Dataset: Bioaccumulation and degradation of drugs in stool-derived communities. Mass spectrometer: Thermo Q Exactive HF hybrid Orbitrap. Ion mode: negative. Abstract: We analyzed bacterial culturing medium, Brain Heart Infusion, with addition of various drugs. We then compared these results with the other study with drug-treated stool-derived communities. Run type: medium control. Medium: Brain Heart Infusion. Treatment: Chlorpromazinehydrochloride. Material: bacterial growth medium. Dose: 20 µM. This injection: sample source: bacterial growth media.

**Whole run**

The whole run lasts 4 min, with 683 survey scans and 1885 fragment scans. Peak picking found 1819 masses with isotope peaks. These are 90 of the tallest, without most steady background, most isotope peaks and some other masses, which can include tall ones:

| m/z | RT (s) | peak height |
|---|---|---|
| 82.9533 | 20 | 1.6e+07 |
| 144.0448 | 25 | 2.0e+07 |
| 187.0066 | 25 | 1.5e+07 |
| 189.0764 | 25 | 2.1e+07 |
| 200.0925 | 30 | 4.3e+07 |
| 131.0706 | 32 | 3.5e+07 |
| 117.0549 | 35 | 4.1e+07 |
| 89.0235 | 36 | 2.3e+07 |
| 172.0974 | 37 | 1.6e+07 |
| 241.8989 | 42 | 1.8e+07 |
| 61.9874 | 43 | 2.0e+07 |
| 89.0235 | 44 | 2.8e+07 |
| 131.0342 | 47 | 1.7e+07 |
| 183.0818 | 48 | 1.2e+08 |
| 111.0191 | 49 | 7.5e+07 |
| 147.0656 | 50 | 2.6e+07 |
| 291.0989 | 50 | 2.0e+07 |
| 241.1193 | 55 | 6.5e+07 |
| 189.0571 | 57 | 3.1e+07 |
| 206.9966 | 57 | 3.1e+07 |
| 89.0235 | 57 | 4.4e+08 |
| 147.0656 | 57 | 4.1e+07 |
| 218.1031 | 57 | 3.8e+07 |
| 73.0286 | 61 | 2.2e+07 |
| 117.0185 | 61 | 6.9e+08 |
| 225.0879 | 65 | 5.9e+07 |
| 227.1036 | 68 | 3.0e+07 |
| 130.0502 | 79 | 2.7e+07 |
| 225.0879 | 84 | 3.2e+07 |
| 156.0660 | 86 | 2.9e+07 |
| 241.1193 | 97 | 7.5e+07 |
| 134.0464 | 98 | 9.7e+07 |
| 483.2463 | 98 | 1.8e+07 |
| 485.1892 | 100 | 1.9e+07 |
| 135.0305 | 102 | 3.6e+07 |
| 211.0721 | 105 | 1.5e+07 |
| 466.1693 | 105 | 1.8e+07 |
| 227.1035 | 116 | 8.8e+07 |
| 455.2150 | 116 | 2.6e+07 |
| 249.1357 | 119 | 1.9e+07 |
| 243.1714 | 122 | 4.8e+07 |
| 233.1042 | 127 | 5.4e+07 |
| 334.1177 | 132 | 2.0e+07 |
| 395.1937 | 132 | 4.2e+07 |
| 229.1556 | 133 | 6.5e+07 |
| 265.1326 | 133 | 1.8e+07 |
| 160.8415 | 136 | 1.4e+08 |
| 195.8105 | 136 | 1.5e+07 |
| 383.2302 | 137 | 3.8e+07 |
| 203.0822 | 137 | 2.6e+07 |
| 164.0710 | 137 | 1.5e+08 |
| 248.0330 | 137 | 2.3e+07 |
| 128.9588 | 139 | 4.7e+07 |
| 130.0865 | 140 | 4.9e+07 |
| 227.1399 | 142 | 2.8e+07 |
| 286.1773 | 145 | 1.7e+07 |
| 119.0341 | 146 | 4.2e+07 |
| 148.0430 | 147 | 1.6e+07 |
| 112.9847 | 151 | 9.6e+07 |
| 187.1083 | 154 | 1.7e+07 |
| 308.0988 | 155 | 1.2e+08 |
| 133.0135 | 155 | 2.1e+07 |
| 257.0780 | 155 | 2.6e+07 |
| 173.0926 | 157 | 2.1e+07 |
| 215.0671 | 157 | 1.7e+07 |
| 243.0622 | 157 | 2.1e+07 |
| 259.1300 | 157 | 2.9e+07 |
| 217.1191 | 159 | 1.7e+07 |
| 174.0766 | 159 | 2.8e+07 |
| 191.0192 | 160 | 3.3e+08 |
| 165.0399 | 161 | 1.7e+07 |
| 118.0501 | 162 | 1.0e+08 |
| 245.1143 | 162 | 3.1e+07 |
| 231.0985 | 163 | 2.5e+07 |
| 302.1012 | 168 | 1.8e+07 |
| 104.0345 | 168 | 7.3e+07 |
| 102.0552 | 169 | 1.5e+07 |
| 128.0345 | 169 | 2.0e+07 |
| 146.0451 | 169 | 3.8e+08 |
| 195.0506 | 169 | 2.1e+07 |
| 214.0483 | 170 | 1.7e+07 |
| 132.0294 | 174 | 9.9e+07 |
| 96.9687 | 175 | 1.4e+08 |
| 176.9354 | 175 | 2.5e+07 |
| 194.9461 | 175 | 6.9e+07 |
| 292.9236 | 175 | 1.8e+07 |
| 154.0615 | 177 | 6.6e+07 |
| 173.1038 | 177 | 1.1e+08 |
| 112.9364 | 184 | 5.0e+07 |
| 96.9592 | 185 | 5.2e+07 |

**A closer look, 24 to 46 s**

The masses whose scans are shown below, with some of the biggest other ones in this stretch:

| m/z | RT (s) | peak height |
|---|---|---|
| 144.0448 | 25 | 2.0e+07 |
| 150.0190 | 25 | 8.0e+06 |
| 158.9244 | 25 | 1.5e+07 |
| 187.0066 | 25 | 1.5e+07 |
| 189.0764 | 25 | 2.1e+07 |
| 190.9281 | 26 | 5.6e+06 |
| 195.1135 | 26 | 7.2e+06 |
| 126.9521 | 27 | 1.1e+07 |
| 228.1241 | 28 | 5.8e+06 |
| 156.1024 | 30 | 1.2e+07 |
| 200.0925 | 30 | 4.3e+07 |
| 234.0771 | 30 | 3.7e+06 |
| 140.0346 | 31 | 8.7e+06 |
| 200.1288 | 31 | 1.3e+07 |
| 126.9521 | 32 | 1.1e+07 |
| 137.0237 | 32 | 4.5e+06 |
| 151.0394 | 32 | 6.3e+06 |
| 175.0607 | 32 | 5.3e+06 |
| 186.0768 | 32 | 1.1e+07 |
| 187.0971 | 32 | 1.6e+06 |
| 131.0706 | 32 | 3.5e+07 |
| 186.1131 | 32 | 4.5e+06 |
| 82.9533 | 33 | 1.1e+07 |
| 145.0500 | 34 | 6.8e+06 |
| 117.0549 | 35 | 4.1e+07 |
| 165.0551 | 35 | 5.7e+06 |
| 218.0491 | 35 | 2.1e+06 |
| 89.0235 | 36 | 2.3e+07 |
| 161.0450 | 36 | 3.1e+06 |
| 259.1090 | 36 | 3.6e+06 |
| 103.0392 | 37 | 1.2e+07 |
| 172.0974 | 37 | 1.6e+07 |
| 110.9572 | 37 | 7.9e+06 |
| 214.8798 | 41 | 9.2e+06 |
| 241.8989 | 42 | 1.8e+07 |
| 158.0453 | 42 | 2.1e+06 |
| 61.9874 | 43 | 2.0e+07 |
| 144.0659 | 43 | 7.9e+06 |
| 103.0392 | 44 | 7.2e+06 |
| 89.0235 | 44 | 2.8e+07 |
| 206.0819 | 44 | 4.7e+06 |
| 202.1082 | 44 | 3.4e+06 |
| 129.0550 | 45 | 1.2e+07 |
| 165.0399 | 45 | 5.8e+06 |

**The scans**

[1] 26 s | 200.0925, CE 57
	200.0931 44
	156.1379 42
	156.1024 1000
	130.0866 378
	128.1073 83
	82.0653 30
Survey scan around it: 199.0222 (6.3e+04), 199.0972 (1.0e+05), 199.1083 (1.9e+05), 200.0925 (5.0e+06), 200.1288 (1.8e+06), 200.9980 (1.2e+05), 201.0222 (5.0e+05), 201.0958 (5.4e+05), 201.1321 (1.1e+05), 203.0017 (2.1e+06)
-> Likely formula C9H15NO4 ([M-H]-, ion C9H14NO4-). Confidence 0.99.
Possible structures for C9H15NO4 [M-H]- (probability):
  10% 4-methyl-2-(2-oxopropanoylamino)pentanoic acid, CC(=O)C(=O)NC(CC(C)C)C(=O)O
  90% other
Assigned peaks:
  128.1073 = C7H14NO- (C2O3 lost)
  130.0866 = C6H12NO2- (C3H2O2 lost)
  156.1024 = C8H14NO2- (CO2 lost)
  200.0931 = C9H14NO4- precursor

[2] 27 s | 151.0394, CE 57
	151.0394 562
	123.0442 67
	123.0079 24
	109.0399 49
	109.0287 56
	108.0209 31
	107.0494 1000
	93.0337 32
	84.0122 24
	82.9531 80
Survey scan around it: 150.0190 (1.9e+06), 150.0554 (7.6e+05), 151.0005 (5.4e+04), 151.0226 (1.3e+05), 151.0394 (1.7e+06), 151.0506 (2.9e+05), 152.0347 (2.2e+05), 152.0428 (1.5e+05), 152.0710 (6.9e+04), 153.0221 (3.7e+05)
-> Likely formula C8H8O3 ([M-H]-, ion C8H7O3-). Confidence 0.97.
Possible structures for C8H8O3 [M-H]- (probability):
  19% 4-hydroxyphenylacetic acid, O=C(O)Cc1ccc(O)cc1
  3% Mandelic acid, O=C(O)C(O)c1ccccc1
  78% other
Assigned peaks:
  107.0494 = C7H7O- (CO2 lost)
  109.0287 = C6H5O2- (C2H2O lost)
  123.0442 = C7H7O2- (CO lost)
  151.0394 = C8H7O3- precursor

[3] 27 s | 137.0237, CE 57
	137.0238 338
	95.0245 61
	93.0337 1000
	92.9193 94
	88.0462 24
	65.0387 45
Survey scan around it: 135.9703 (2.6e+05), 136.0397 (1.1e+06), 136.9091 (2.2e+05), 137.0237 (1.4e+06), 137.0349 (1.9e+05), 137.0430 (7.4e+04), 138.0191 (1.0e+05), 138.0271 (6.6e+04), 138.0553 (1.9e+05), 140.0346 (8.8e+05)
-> Likely formula C7H6O3 ([M-H]-, ion C7H5O3-). Confidence 0.99.
Possible structures for C7H6O3 [M-H]- (probability):
  49% Salicylic acid, O=C(O)c1ccccc1O
  18% 4-Hydroxybenzoic acid, O=C(O)c1ccc(O)cc1
  33% other
Assigned peaks:
  65.0387 = C5H5- (C2O3 lost)
  93.0337 = C6H5O- (CO2 lost)
  137.0238 = C7H5O3- precursor

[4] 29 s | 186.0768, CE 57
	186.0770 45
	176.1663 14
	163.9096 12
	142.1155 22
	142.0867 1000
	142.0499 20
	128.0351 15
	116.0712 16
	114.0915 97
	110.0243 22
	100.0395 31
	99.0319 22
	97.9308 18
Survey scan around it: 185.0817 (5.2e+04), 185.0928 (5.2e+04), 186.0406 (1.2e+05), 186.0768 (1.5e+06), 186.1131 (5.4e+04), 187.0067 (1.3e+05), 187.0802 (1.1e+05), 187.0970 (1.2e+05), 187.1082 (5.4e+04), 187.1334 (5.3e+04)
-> Likely formula C8H13NO4 ([M-H]-, ion C8H12NO4-). Confidence 0.93. Class: Carboxylic acids and derivatives.
Possible structures for C8H13NO4 [M-H]- (probability):
  13% 3-methyl-2-(2-oxopropanoylamino)butanoic acid, CC(=O)C(=O)NC(C(=O)O)C(C)C
  6% CCC(C)C(NC(=O)C=O)C(=O)O (in silico)
  4% CC(C)CC(NC(=O)C=O)C(=O)O (in silico)
  3% CC(C)C(=O)C(=O)NC(C)C(=O)O (in silico)
  74% other
Assigned peaks:
  114.0915 = C6H12NO- (C2O3 lost)
  142.0867 = C7H12NO2- (CO2 lost)
  186.0770 = C8H12NO4- precursor

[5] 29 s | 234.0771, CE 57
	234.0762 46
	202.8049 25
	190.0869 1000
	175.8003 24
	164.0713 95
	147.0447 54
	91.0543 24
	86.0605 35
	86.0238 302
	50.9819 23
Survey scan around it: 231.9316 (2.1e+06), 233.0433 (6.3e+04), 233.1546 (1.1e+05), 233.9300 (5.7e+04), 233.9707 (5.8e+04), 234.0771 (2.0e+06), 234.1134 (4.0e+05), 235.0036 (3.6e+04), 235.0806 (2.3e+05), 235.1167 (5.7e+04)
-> Likely formula C12H13NO4 ([M-H]-, ion C12H12NO4-). Confidence 0.99.
Possible structures for C12H13NO4 [M-H]- (probability):
  29% 2-(2-oxopropanoylamino)-3-phenylpropanoic acid, CC(=O)C(=O)NC(Cc1ccccc1)C(=O)O
  5% 2-[[(2S)-oxirane-2-carbonyl]amino]-3-phenylpropanoic acid, O=C(O)C(Cc1ccccc1)NC(=O)C1CO1
  4% 2-(2-carboxyethylideneamino)-3-phenylpropanoic acid, O=C(O)CC=NC(Cc1ccccc1)C(=O)O
  62% other
Assigned peaks:
  86.0238 = C3H4NO2- (C9H8O2 lost)
  147.0447 = C9H7O2- (C3H5NO2 lost)
  164.0713 = C9H10NO2- (C3H2O2 lost)
  190.0869 = C11H12NO2- (CO2 lost)
  234.0762 = C12H12NO4- precursor

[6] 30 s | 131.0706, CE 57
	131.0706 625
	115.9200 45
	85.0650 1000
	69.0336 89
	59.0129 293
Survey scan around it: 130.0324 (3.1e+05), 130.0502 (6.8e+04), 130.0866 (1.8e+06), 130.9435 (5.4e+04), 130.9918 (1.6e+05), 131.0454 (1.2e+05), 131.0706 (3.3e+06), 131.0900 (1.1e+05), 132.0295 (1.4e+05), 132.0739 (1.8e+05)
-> Ion formula C6H11O3-; adduct and structure open. Confidence 1.00.
Assigned peaks:
  59.0129 = C2H3O2- (C4H8O lost)
  69.0336 = C4H5O- (C2H6O2 lost)
  85.0650 = C5H9O- (CH2O2 lost)
  131.0706 = C6H11O3- precursor

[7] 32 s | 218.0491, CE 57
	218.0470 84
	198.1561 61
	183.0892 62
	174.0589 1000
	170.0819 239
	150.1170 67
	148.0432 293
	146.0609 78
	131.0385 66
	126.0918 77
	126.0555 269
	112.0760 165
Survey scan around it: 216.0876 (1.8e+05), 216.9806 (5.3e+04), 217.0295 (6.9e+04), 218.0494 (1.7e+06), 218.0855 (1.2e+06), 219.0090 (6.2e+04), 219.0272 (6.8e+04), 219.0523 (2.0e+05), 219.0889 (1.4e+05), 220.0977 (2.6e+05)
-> Likely formula C8H13NO4S ([M-H]-, ion C8H12NO4S-). Confidence 0.98. Class: Carboxylic acids and derivatives.
Possible structures for C8H13NO4S [M-H]- (probability):
  21% CSCCC(NC(=O)C(C)=O)C(=O)O (in silico)
  79% other
Assigned peaks:
  112.0760 = C6H10NO- (C2H2O3S lost)
  126.0555 = C6H8NO2- (C2H4O2S lost)
  126.0918 = C7H12NO- (CO3S lost)
  148.0432 = C5H10NO2S- (C3H2O2 lost)
  170.0819 = C8H12NO3- (OS lost)
  174.0589 = C7H12NO2S- (CO2 lost)
  218.0470 = C8H12NO4S- precursor

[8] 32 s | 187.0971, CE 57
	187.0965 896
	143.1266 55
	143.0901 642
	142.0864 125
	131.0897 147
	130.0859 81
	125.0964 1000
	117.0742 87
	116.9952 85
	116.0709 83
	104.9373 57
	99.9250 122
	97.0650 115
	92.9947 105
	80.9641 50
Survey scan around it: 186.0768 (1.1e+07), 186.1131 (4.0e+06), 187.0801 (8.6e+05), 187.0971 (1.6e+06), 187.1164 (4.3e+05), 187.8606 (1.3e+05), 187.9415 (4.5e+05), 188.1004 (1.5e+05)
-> Likely Azelaic acid, O=C(O)CCCCCCCC(=O)O (C9H16O4, [M-H]-).

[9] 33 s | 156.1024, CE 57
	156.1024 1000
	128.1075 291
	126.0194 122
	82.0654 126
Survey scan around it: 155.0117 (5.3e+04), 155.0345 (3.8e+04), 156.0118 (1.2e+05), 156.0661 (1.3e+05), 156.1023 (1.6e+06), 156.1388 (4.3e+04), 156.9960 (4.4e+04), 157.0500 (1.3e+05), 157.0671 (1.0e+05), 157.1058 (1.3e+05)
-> Appears at about the same time as scan 1, which has this ion among its fragments, so it may be a piece formed before the scan. From this scan alone: Ion formula C8H14NO2-; adduct and structure open. Confidence 0.98.
Assigned peaks:
  82.0654 = C5H8N- (C3H6O2 lost)
  128.1075 = C7H14NO- (CO lost)
  156.1024 = C8H14NO2- precursor

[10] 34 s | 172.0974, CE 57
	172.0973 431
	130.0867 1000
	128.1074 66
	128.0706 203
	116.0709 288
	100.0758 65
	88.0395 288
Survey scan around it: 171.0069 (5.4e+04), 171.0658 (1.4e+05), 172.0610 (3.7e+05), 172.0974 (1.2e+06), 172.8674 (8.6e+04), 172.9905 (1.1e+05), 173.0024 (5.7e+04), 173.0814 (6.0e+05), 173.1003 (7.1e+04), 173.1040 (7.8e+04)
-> Likely formula C8H15NO3 ([M-H]-, ion C8H14NO3-). Confidence 0.99. Class: Carboxylic acids and derivatives.
Possible structures for C8H15NO3 [M-H]- (probability):
  44% N-acetyl-l-leucine, CC(=O)NC(CC(C)C)C(=O)O
  8% N-Acetyl-allo-isoleucine, CCC(C)C(NC(C)=O)C(=O)O
  48% other
Assigned peaks:
  88.0395 = C3H6NO2- (C5H8O lost)
  100.0758 = C5H10NO- (C3H4O2 lost)
  116.0709 = C5H10NO2- (C3H4O lost)
  128.0706 = C6H10NO2- (C2H4O lost)
  128.1074 = C7H14NO- (CO2 lost)
  130.0867 = C6H12NO2- (C2H2O lost)
  172.0973 = C8H14NO3- precursor

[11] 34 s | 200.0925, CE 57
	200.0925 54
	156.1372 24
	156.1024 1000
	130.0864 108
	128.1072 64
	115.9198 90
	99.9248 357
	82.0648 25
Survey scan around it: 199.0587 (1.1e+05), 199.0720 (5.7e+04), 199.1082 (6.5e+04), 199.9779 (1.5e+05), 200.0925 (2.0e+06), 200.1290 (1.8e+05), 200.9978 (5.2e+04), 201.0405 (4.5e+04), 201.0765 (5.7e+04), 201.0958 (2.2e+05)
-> Likely formula C9H15NO4 ([M-H]-, ion C9H14NO4-). Confidence 0.99.
Assigned peaks:
  128.1072 = C7H14NO- (C2O3 lost)
  130.0864 = C6H12NO2- (C3H2O2 lost)
  156.1024 = C8H14NO2- (CO2 lost)
  200.0925 = C9H14NO4- precursor

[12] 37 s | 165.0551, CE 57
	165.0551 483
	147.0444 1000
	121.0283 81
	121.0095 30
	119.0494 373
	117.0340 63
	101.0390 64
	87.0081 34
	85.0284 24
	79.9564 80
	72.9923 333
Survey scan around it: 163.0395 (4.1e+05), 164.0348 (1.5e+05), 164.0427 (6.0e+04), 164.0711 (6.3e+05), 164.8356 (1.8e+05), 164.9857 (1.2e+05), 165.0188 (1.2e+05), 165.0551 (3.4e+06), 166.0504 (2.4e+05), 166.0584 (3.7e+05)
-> [M-H]- of 3-phenyllactic acid (C9H10O3); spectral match. OC(=O)C(O)Cc1ccccc1 Regioisomers cannot be ruled out by MS2.
Assigned peaks:
  72.9923 = C2HO3- (C7H8 lost)
  101.0390 = C8H5- (CH2O2 + H2O lost)
  117.0340 = C8H5O- (CH4O2 lost)
  119.0494 = C8H7O- (CH2O2 lost)
  147.0444 = C9H7O2- (H2O lost)
  165.0551 = C9H9O3- precursor

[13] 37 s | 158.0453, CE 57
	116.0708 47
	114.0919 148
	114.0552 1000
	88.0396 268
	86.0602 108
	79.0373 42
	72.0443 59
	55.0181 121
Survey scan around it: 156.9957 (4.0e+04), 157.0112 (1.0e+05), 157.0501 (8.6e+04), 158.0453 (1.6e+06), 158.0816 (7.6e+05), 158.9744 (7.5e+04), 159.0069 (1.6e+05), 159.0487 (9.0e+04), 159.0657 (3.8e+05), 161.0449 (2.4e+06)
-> Best ion formula, uncertain: C6H8NO4-. Confidence 0.83.
Assigned peaks:
  55.0181 = C3H3O- (C3H5NO3 lost)
  72.0443 = C3H6NO- (C3H2O3 lost)
  86.0602 = C4H8NO- (C2O3 lost)
  88.0396 = C3H6NO2- (C3H2O2 lost)
  114.0552 = C5H8NO2- (CO2 lost)

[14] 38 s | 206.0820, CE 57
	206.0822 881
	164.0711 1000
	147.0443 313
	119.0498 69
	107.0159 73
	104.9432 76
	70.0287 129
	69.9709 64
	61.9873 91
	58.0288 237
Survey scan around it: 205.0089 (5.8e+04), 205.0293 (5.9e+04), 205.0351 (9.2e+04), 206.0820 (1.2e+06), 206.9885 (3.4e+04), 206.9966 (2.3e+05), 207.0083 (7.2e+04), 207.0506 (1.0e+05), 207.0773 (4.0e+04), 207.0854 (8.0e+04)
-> Ion formula C11H12NO3-; adduct and structure open. Confidence 1.00.
Assigned peaks:
  58.0288 = C2H4NO- (C9H8O2 lost)
  70.0287 = C3H4NO- (C8H8O2 lost)
  119.0498 = C8H7O- (C3H5NO2 lost)
  147.0443 = C9H7O2- (C2H5NO lost)
  164.0711 = C9H10NO2- (C2H2O lost)
  206.0822 = C11H12NO3- precursor

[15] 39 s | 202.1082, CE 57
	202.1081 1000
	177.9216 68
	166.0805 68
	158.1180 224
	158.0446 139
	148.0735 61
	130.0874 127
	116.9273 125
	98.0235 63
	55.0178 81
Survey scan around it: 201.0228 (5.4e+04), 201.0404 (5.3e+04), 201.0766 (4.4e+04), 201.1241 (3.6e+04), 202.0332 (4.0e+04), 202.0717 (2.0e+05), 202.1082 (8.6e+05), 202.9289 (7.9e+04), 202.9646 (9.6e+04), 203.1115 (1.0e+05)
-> Likely formula C9H17NO4 ([M-H]-, ion C9H16NO4-). Confidence 0.93.
Assigned peaks:
  55.0178 = C3H3O- (C6H13NO3 lost)
  98.0235 = C4H4NO2- (C5H12O2 lost)
  130.0874 = C6H12NO2- (C3H4O2 lost)
  158.0446 = C6H8NO4- (C3H8 lost)
  158.1180 = C8H16NO2- (CO2 lost)
  202.1081 = C9H16NO4- precursor

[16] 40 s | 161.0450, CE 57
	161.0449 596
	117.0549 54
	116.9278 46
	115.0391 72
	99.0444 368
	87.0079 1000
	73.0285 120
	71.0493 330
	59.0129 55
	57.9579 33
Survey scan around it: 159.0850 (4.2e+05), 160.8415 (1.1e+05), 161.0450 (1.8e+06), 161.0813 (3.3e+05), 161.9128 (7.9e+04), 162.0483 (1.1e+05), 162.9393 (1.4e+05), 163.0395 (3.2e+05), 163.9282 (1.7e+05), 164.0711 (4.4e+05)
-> Ion formula C6H9O5-; adduct and structure open. Confidence 1.00.
Assigned peaks:
  59.0129 = C2H3O2- (C4H6O3 lost)
  71.0493 = C4H7O- (C2H2O4 lost)
  73.0285 = C3H5O2- (C3H4O3 lost)
  87.0079 = C3H3O3- (C3H6O2 lost)
  99.0444 = C5H7O2- (CH2O3 lost)
  115.0391 = C5H7O3- (CH2O2 lost)
  117.0549 = C5H9O3- (CO2 lost)
  161.0449 = C6H9O5- precursor

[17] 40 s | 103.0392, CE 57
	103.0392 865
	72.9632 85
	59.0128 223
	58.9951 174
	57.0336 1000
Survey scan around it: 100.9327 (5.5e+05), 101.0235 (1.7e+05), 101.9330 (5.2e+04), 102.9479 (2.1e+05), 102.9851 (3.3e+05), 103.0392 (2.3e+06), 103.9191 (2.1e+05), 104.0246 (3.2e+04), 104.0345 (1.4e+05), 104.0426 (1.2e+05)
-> Ion formula C4H7O3-; adduct and structure open. Confidence 0.99.
Assigned peaks:
  57.0336 = C3H5O- (CH2O2 lost)
  59.0128 = C2H3O2- (C2H4O lost)
  103.0392 = C4H7O3- precursor

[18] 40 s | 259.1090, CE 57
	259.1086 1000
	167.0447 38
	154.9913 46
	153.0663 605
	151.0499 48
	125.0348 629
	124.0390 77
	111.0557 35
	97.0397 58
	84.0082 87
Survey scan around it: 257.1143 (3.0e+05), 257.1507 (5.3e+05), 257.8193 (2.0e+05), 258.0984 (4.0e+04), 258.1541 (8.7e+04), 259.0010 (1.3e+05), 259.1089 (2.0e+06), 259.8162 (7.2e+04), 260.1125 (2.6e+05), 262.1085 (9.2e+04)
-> Neutral formula C14H16N2O3 ([M-H]-); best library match cyclo(tyrosyl-prolyl), SMILES c1cc(CC2N=C(O)C3CCCN3C2=O)ccc1O.
Assigned peaks:
  84.0082 = C3H2NO2- (C11H13NO lost)
  97.0397 = C4H5N2O- (C10H10O2 lost)
  124.0390 = C6H6NO2- (C8H9NO lost)
  125.0348 = C5H5N2O2- (C9H10O lost)
  151.0499 = C7H7N2O2- (piece *C1N=C(O)C2CCCN2C1=O)
  153.0663 = C7H9N2O2- (piece *C1N=C(O)C2CCCN2C1=O)
  167.0447 = C7H7N2O3- (C7H8 lost)
  259.1086 = C14H15N2O3- precursor

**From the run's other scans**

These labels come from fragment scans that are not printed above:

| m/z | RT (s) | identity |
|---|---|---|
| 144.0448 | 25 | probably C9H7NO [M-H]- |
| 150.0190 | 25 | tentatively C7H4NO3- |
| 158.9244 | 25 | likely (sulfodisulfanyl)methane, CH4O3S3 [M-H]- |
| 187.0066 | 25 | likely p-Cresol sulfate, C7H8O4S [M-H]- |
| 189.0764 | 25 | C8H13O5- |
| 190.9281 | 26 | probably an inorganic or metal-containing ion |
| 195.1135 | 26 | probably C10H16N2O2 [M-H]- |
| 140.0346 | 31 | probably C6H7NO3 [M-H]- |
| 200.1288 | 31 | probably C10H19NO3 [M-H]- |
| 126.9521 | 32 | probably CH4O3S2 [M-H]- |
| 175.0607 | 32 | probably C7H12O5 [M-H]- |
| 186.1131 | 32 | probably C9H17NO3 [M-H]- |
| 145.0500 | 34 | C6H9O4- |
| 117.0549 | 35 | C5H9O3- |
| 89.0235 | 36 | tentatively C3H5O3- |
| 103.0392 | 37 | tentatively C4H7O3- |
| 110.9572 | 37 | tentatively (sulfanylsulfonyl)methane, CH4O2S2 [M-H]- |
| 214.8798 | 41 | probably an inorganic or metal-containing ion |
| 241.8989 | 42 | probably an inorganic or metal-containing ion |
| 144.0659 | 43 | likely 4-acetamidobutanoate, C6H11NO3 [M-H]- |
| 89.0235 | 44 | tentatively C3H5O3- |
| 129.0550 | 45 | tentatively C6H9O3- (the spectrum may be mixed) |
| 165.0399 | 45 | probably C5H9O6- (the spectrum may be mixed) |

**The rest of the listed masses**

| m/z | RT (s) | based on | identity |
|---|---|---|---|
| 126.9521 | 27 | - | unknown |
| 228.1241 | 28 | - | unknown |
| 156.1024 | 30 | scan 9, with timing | C8H14NO2-, probably an in-source fragment of the molecule that gives 200.0925 (C9H15NO4) |
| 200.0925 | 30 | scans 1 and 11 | probably C9H15NO4 [M-H]- |
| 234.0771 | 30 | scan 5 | probably C12H13NO4 [M-H]- |
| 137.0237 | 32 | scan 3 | probably C7H6O3 [M-H]- |
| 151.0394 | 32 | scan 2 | probably C8H8O3 [M-H]- |
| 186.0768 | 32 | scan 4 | probably C8H13NO4 [M-H]- |
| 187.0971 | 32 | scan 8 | likely Azelaic acid, C9H16O4 [M-H]- |
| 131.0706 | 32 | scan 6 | C6H11O3- |
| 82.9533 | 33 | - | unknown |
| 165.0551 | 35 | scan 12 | putatively 3-phenyllactic acid, C9H10O3 [M-H]- |
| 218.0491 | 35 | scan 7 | probably C8H13NO4S [M-H]- |
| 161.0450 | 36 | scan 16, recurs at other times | C6H9O5- (perhaps background, or a peak's tail) |
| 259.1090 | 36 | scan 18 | putatively cyclo(tyrosyl-prolyl), C14H16N2O3 [M-H]- |
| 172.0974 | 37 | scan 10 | probably C8H15NO3 [M-H]- |
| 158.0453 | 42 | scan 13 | tentatively C6H8NO4- |
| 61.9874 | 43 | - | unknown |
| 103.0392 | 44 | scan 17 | C4H7O3- |
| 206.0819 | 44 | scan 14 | C11H12NO3- |
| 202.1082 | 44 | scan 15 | probably C9H17NO4 [M-H]- |

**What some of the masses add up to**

- At 30 s, 2 masses probably come from one molecule, C9H15NO4: 200.0925 [M-H]- and 156.1024 fragment.